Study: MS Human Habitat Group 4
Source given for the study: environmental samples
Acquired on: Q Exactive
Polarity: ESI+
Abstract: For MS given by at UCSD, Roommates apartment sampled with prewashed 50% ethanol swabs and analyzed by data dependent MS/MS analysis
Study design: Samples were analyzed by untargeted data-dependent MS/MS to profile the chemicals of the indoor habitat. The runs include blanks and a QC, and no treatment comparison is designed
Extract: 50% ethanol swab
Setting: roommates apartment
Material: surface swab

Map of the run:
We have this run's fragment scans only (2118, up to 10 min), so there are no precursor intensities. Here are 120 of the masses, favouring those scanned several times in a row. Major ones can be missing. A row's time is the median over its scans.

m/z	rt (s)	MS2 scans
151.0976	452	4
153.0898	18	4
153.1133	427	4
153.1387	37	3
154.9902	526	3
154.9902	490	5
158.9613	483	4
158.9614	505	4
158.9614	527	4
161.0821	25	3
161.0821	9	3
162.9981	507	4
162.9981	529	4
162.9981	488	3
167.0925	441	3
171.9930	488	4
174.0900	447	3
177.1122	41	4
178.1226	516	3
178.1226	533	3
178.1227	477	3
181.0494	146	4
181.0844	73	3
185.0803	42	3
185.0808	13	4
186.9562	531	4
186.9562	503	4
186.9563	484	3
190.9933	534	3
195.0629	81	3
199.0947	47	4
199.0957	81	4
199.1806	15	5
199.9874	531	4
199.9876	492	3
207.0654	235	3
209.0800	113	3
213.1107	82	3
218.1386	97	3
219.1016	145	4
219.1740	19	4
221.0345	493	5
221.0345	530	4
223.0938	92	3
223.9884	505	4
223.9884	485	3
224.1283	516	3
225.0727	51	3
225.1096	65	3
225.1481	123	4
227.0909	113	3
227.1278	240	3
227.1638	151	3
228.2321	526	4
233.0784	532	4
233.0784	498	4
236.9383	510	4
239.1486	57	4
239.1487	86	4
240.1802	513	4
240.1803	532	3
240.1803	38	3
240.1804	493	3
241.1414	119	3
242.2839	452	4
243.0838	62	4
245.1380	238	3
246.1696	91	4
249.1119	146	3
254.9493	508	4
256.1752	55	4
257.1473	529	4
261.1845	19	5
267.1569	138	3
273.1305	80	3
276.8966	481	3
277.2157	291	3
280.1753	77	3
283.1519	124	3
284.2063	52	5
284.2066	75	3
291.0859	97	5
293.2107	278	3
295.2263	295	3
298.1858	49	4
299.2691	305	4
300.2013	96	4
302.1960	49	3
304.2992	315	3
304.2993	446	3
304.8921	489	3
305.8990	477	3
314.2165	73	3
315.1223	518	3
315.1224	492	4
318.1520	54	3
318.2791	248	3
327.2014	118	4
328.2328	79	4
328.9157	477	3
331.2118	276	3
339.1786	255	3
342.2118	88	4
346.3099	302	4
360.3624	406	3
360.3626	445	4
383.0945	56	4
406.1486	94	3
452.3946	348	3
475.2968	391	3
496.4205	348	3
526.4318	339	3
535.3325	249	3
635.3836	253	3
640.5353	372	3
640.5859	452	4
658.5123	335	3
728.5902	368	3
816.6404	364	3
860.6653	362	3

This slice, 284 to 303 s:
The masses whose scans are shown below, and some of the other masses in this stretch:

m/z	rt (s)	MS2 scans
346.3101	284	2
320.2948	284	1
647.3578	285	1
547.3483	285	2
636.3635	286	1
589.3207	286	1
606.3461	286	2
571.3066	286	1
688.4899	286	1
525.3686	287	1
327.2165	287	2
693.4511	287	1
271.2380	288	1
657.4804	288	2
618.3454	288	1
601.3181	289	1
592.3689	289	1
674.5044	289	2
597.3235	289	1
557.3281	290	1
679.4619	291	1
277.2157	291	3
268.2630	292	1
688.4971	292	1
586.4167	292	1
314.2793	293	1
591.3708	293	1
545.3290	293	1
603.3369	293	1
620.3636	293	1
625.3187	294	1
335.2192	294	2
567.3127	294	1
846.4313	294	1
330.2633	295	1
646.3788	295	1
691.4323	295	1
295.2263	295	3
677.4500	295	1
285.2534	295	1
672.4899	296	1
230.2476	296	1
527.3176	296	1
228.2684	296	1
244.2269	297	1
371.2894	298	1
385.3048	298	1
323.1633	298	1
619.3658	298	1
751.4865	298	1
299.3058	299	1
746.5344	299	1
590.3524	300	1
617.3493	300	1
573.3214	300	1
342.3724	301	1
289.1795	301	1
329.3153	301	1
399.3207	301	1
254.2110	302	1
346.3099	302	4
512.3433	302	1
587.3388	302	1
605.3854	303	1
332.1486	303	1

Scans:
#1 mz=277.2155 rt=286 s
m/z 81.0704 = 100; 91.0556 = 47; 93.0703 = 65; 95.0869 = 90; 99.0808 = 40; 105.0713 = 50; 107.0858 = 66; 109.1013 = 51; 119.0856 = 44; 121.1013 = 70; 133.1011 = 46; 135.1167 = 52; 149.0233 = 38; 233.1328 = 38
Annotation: Small ions: 135.1167 C10H15+, 121.1013 C9H13+, 107.0858 C8H11+, 93.0703 C7H9+, 81.0704 C6H9+.

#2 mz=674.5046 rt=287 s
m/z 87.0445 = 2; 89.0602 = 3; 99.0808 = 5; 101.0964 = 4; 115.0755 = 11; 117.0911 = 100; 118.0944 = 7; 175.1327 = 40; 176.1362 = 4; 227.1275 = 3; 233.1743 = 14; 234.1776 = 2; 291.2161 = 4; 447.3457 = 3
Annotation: Assigned product ions: 233.1743 C12H25O4+, 175.1327 C9H19O3+, 117.0911 C6H13O2+, 115.0755 C6H11O2+, 101.0964 C6H13O+, 99.0808 C6H11O+. Likely PPG (11), CC(O)COC(C)COC(C)COC(C)COC(C)COC(C)COC(C)COC(C)COC(C)COC(C)COC(C)CO (C33H68O12, [M+NH4]+). Confidence 0.71.
Chance of each structure for C33H68O12 [M+NH4]+: PPG (11), CC(O)COC(C)COC(C)COC(C)COC(C)COC(C)COC(C)COC(C)COC(C)COC(C)COC(C)CO, p=0.71; other, p=0.29

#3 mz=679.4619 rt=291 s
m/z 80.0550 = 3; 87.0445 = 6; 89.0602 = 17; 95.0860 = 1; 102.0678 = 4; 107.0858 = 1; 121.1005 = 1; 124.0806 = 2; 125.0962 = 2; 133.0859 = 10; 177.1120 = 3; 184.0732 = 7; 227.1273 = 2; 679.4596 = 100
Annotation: Elutes with scan 2, and the two masses fit one molecule, C33H68O12, as [M+NH4]+ there and [M+Na]+ here. Without that clue: Small ions: 125.0962 C8H13O+, 107.0858 C8H11+, 95.0860 C7H11+, 89.0602 C4H9O2+, 87.0445 C4H7O2+. Commonly read as 89.0602 (polyethylene glycol unit), though other structures fit.

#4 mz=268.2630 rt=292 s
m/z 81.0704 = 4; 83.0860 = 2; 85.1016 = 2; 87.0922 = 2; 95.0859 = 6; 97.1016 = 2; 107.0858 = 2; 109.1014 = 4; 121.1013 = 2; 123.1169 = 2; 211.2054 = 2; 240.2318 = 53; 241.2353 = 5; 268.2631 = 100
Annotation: Losses from the precursor: C2H4 to 240.2318. Tentative composition C17H34NO+. Confidence 0.79.

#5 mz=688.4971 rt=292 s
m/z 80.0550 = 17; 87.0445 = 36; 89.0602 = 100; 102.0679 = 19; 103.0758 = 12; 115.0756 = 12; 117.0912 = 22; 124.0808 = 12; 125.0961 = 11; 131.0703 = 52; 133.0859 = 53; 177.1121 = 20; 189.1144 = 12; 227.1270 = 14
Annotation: Small ions: 117.0912 C6H13O2+, 115.0756 C6H11O2+, 103.0758 C5H11O2+, 89.0602 C4H9O2+, 87.0445 C4H7O2+. Commonly read as 89.0602 (polyethylene glycol unit), though other structures fit. Formula candidates: C37H70NO10+ 0.35.

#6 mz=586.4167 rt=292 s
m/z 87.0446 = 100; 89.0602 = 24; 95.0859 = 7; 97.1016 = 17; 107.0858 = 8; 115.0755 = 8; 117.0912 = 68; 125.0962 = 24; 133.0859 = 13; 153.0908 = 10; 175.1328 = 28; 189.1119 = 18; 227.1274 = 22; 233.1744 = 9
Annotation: Fragments: 117.0912 C6H13O2+, 87.0446 C4H7O2+. Tentative composition C28H60NO11+. Confidence 0.59.

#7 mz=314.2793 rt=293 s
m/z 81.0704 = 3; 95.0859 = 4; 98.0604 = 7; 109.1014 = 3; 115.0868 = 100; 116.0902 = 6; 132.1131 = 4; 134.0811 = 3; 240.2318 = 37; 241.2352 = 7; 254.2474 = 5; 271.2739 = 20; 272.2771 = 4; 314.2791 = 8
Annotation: Losses from the precursor: HNCO to 271.2739. Likely formula C17H35N3O2 ([M+H]+, ion C17H36N3O2+). Confidence 0.75.
Chance of each structure for C17H35N3O2 [M+H]+: N-[4-(carbamoylamino)butyl]dodecanamide, CCCCCCCCCCCC(=O)NCCCCNC(N)=O, p=0.38; N-[(2S)-1,5-diamino-1-oxopentan-2-yl]dodecanamide, CCCCCCCCCCCC(=O)NC(CCCN)C(N)=O, p=0.05; other, p=0.57

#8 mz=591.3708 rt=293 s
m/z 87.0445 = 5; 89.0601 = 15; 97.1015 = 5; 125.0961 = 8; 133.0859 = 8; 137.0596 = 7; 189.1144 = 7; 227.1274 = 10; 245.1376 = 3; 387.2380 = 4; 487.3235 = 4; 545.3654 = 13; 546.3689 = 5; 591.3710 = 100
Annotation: Losses from the precursor: CH2O2 to 545.3654. Small ions: 97.1015 C7H13+, 89.0601 C4H9O2+, 87.0445 C4H7O2+. Commonly read as 89.0601 (polyethylene glycol unit), though other structures fit.

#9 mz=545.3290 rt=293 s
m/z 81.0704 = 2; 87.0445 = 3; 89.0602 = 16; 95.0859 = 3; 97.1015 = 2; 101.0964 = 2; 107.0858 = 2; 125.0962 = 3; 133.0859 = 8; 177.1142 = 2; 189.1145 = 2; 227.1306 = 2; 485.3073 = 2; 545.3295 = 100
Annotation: Losses from the precursor: C2H4O2 to 485.3073. Small ions: 125.0962 C8H13O+, 95.0859 C7H11+, 89.0602 C4H9O2+, 87.0445 C4H7O2+, 81.0704 C6H9+. Commonly read as 89.0602 (polyethylene glycol unit), though other structures fit.

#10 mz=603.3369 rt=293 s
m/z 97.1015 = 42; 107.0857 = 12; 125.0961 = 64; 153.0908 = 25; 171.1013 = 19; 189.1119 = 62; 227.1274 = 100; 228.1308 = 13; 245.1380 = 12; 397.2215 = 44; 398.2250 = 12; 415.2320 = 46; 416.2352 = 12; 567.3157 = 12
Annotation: Losses from the precursor: 2 H2O to 567.3157. Assigned ions: 227.1274 C12H19O4+, 189.1119 C9H17O4+, 125.0961 C8H13O+. Tentative composition C30H51O12+.

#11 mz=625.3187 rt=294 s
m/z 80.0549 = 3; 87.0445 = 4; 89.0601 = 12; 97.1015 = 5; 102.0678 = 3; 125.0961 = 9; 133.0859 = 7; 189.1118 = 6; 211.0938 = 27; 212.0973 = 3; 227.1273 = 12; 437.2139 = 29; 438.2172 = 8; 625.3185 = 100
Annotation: Assigned ions: 437.2139 C21H34NaO8+, 211.0938 C9H16NaO4+. Tentative composition C30H50NaO12+.

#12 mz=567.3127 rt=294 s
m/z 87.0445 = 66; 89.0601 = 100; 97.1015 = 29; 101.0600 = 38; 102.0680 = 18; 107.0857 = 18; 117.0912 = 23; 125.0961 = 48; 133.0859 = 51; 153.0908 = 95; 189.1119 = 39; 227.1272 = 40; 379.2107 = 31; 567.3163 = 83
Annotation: Tentative composition C28H48NaO10+. Another ion of the same compound would help confirm this. Confidence 0.73.

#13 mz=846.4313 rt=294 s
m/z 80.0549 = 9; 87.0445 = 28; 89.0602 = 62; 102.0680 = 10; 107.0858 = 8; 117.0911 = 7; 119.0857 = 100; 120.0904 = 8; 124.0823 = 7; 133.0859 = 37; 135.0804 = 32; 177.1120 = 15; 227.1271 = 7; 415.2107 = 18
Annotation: Small ions: 119.0857 C9H11+, 117.0911 C6H13O2+, 107.0858 C8H11+, 89.0602 C4H9O2+, 87.0445 C4H7O2+. Commonly read as 89.0602 (polyethylene glycol unit), though other structures fit.

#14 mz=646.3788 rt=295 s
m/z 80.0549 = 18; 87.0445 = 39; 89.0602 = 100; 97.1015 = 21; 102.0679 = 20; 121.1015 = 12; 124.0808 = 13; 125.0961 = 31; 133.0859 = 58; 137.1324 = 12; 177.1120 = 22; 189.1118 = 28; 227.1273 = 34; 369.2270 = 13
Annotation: Tentative composition C32H56NO12+. Another ion of the same compound would help confirm this. Confidence 0.69.

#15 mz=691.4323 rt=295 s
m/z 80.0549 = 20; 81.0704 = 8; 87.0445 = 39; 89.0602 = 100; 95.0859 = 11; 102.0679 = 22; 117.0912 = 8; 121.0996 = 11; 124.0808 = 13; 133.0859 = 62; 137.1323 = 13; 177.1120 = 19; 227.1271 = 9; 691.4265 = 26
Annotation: Formula candidates: C39H64O8P+ 0.51. If right, neutral C39H63O8P, [M+H]+. If C39H64O8P+: peaks explained: 227.1271 C12H19O4+, 137.1323 C10H17+, 95.0859 C7H11+, 87.0445 C4H7O2+.

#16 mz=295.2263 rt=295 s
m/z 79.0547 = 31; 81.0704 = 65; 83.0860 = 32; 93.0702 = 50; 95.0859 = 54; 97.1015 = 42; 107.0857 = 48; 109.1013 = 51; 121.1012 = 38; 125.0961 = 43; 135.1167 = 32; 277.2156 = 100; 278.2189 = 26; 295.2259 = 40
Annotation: Fragments: 277.2156 C18H29O2+, 81.0704 C6H9+. The ion is C18H31O3+. Confidence 1.00.

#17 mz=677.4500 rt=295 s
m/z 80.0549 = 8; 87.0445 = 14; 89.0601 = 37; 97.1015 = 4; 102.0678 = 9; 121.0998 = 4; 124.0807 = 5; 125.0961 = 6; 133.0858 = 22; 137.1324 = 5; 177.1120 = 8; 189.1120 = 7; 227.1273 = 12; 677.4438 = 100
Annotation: Small ions: 137.1324 C10H17+, 97.1015 C7H13+, 89.0601 C4H9O2+, 87.0445 C4H7O2+. Commonly read as 89.0601 (polyethylene glycol unit), though other structures fit.

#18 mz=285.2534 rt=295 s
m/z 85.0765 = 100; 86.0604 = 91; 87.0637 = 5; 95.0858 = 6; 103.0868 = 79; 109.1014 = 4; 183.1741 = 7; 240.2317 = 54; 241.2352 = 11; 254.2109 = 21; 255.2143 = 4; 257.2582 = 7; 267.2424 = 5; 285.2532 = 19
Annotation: Assigned product ions: 103.0868 C4H11N2O+, 86.0604 C4H8NO+, 85.0765 C4H9N2+. Level 3: related to the [M+H]+ ion of GABA-C12:0, CCCCCCCCCCCC(=O)NCCCC(=O)O, with +HN -O (-0.9840 Da). (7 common, 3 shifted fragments) That gives C16H32N2O2 ([M+H]+). The scaffold is a hypothesis.

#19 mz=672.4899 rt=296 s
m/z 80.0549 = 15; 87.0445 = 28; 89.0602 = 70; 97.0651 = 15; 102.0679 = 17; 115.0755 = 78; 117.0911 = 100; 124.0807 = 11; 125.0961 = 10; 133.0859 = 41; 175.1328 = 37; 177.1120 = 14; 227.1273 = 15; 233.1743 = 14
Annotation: Small ions: 117.0911 C6H13O2+, 115.0755 C6H11O2+, 97.0651 C6H9O+, 89.0602 C4H9O2+, 87.0445 C4H7O2+. Commonly read as 89.0602 (polyethylene glycol unit), though other structures fit.

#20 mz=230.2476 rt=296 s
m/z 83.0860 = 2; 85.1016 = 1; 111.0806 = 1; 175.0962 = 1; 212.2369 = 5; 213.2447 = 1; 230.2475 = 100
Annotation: Fragment formulas: 212.2369 C14H30N+, 85.1016 C6H13+, 83.0860 C6H11+. Likely formula C14H31NO ([M+H]+, ion C14H32NO+). Confidence 0.92.

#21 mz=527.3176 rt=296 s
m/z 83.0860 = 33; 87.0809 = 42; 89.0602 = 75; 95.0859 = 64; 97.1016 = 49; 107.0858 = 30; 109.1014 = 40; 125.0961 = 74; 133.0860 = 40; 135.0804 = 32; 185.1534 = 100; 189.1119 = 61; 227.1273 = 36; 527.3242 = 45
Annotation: Formula candidates: C23H47N2O11+ 0.52. If C23H47N2O11+: assigned ions: 185.1534 C11H21O2+, 125.0961 C8H13O+, 89.0602 C4H9O2+.

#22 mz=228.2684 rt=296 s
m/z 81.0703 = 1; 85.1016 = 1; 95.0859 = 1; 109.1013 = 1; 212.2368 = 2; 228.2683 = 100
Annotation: Fragment formulas: 212.2368 C14H30N+, 85.1016 C6H13+. The ion is C15H34N+.

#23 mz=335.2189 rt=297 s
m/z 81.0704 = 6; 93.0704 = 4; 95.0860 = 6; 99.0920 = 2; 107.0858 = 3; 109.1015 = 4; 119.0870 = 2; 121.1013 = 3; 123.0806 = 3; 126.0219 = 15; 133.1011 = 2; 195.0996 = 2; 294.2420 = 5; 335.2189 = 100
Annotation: Likely formula C18H32O4 ([M+Na]+, ion C18H32NaO4+). A better scan would help confirm this. Confidence 0.74.

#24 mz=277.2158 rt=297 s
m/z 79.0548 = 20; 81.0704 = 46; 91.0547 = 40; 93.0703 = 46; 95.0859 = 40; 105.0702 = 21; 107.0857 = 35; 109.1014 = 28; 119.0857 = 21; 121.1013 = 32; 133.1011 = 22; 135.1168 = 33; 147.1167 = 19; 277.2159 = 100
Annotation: Elutes with scan 23, and the two masses fit one molecule, C18H32O4, as [M+Na]+ there and [M+H-2H2O]+ here. So this ion is probably C18H29O2+.

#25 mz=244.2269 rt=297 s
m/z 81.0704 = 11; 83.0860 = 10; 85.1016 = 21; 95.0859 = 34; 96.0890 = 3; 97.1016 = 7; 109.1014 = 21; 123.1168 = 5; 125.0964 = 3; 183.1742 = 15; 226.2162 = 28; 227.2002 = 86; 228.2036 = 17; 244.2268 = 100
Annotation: Losses from the precursor: NH3 to 227.2002, H2O to 226.2162. Fragment formulas: 227.2002 C14H27O2+, 226.2162 C14H28NO+, 109.1014 C8H13+, 95.0859 C7H11+. [M+H]+ of C14H29NO2; a weak lead is N-(3-hydroxypropyl)undecanamide, CCCCCCCCCCC(=O)NCCCO or something close to it. Confidence 0.52.

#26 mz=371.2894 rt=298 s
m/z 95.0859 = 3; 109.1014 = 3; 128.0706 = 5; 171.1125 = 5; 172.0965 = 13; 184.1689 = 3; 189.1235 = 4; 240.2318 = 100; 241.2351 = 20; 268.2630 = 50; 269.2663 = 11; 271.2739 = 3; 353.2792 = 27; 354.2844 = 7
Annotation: Fragments: 353.2792 C20H37N2O3+, 268.2630 C17H34NO+, 240.2318 C15H30NO+, 172.0965 C8H14NO3+. Likely formula C20H38N2O4 ([M+H]+, ion C20H39N2O4+). Confidence 0.84.

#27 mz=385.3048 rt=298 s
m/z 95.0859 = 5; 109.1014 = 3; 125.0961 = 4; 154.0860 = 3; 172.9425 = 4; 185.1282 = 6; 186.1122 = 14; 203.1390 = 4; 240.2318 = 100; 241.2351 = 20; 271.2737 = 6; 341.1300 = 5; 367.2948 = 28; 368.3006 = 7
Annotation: Peaks explained: 367.2948 C21H39N2O3+, 271.2737 C16H35N2O+, 240.2318 C15H30NO+, 186.1122 C9H16NO3+, 185.1282 C9H17N2O2+, 95.0859 C7H11+. Tentative composition C21H41N2O4+. Confidence 0.63.

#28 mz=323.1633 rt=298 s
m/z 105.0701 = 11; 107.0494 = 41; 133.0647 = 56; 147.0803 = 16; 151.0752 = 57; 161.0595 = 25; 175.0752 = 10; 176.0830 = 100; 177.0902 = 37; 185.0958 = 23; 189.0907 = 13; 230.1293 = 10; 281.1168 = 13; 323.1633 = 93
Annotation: Assigned ions: 185.0958 C13H13O+, 161.0595 C10H9O2+, 151.0752 C9H11O2+, 147.0803 C10H11O+, 133.0647 C9H9O+, 107.0494 C7H7O+. Precursor ion composition C21H23O3+; no structure assigned.

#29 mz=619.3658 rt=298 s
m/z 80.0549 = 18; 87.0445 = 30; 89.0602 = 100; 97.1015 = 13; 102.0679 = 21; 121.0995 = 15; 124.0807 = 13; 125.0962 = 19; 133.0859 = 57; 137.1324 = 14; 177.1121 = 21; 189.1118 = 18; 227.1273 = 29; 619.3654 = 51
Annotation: Small ions: 137.1324 C10H17+, 125.0962 C8H13O+, 97.1015 C7H13+, 89.0602 C4H9O2+, 87.0445 C4H7O2+. Commonly read as 89.0602 (polyethylene glycol unit), though other structures fit.

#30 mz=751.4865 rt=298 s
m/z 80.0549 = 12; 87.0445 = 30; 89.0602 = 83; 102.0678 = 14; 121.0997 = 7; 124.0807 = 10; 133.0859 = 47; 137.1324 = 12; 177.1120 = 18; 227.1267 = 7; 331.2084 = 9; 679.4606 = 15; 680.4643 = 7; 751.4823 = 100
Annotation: Small ions: 137.1324 C10H17+, 89.0602 C4H9O2+, 87.0445 C4H7O2+. Commonly read as 89.0602 (polyethylene glycol unit), though other structures fit.

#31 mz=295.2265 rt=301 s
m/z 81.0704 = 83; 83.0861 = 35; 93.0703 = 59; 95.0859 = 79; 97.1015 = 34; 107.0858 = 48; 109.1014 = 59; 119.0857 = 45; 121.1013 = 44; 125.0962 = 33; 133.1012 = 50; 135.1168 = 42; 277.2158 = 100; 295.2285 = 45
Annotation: Fragments: 277.2158 C18H29O2+, 109.1014 C8H13+, 107.0858 C8H11+, 95.0859 C7H11+, 93.0703 C7H9+, 81.0704 C6H9+. The ion is C18H31O3+. Confidence 1.00.

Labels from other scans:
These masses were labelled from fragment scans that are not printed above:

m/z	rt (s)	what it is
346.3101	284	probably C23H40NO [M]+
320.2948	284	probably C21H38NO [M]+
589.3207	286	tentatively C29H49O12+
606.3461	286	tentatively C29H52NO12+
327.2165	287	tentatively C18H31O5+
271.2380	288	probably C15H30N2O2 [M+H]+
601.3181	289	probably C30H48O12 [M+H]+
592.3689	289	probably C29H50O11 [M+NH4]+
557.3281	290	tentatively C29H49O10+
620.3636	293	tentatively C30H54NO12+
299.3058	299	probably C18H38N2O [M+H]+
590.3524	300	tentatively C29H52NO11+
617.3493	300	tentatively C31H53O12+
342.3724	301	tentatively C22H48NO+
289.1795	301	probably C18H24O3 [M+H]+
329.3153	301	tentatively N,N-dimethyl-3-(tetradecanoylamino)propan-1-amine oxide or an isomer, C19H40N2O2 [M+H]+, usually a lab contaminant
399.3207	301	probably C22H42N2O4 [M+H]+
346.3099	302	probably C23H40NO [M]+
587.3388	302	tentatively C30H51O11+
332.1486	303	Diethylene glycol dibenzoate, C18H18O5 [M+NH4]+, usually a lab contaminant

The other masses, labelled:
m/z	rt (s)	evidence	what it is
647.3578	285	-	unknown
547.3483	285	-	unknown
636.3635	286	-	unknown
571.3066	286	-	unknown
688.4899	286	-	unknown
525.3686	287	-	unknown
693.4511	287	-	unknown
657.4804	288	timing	probably [M+H]+ of the molecule that gives 674.5044 (likely PPG (11)), usually a lab contaminant
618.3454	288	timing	probably [M+NH4]+ of the molecule that gives 601.3181 (C30H48O12)
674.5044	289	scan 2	likely PPG (11), C33H68O12 [M+NH4]+, usually a lab contaminant
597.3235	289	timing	probably [M+Na]+ of the molecule that gives 592.3689 (C29H50O11)
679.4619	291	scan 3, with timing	probably [M+Na]+ of the molecule that gives 674.5044 (likely PPG (11)), usually a lab contaminant
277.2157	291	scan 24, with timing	probably [M+H-2H2O]+ of the molecule that gives 335.2192 (C18H32O4)
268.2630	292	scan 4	tentatively C17H34NO+
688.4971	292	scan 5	unknown
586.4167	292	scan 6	tentatively C28H60NO11+
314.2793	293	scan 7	probably C17H35N3O2 [M+H]+
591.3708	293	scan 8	unknown
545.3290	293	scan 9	unknown
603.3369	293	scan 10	tentatively C30H51O12+
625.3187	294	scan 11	tentatively C30H50NaO12+
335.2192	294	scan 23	probably C18H32O4 [M+Na]+
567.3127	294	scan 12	tentatively C28H48NaO10+
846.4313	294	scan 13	unknown
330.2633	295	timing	probably [M+NH4]+ of the molecule that gives 335.2192 (C18H32O4)
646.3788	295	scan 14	tentatively C32H56NO12+
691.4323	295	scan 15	unknown
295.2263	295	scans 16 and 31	C18H31O3+
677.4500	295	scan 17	unknown
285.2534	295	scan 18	probably C16H32N2O2 [M+H]+
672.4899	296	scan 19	unknown
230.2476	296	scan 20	probably C14H31NO [M+H]+
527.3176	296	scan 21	unknown
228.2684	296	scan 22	probably C15H34N+
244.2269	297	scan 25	tentatively N-(3-hydroxypropyl)undecanamide or an isomer, C14H29NO2 [M+H]+
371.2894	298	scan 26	probably C20H38N2O4 [M+H]+
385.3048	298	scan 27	tentatively C21H41N2O4+
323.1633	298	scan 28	C21H23O3+
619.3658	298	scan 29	unknown
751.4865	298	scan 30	unknown
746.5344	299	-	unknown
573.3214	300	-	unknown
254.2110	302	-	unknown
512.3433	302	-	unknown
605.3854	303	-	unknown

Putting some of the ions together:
- At 289 s, 2 masses probably come from one molecule, C30H48O12: 601.3181 [M+H]+ and 618.3454 [M+NH4]+.
- At 289 s, 2 masses probably come from one molecule, C29H50O11: 592.3689 [M+NH4]+ and 597.3235 [M+Na]+.
- At 289 s, 3 masses probably come from one molecule, likely PPG (11) (C33H68O12), usually a lab contaminant: 674.5044 [M+NH4]+, 657.4804 [M+H]+ and 679.4619 [M+Na]+.
- At 294 s, 3 masses probably come from one molecule, C18H32O4: 335.2192 [M+Na]+, 330.2633 [M+NH4]+ and 277.2157 [M+H-2H2O]+.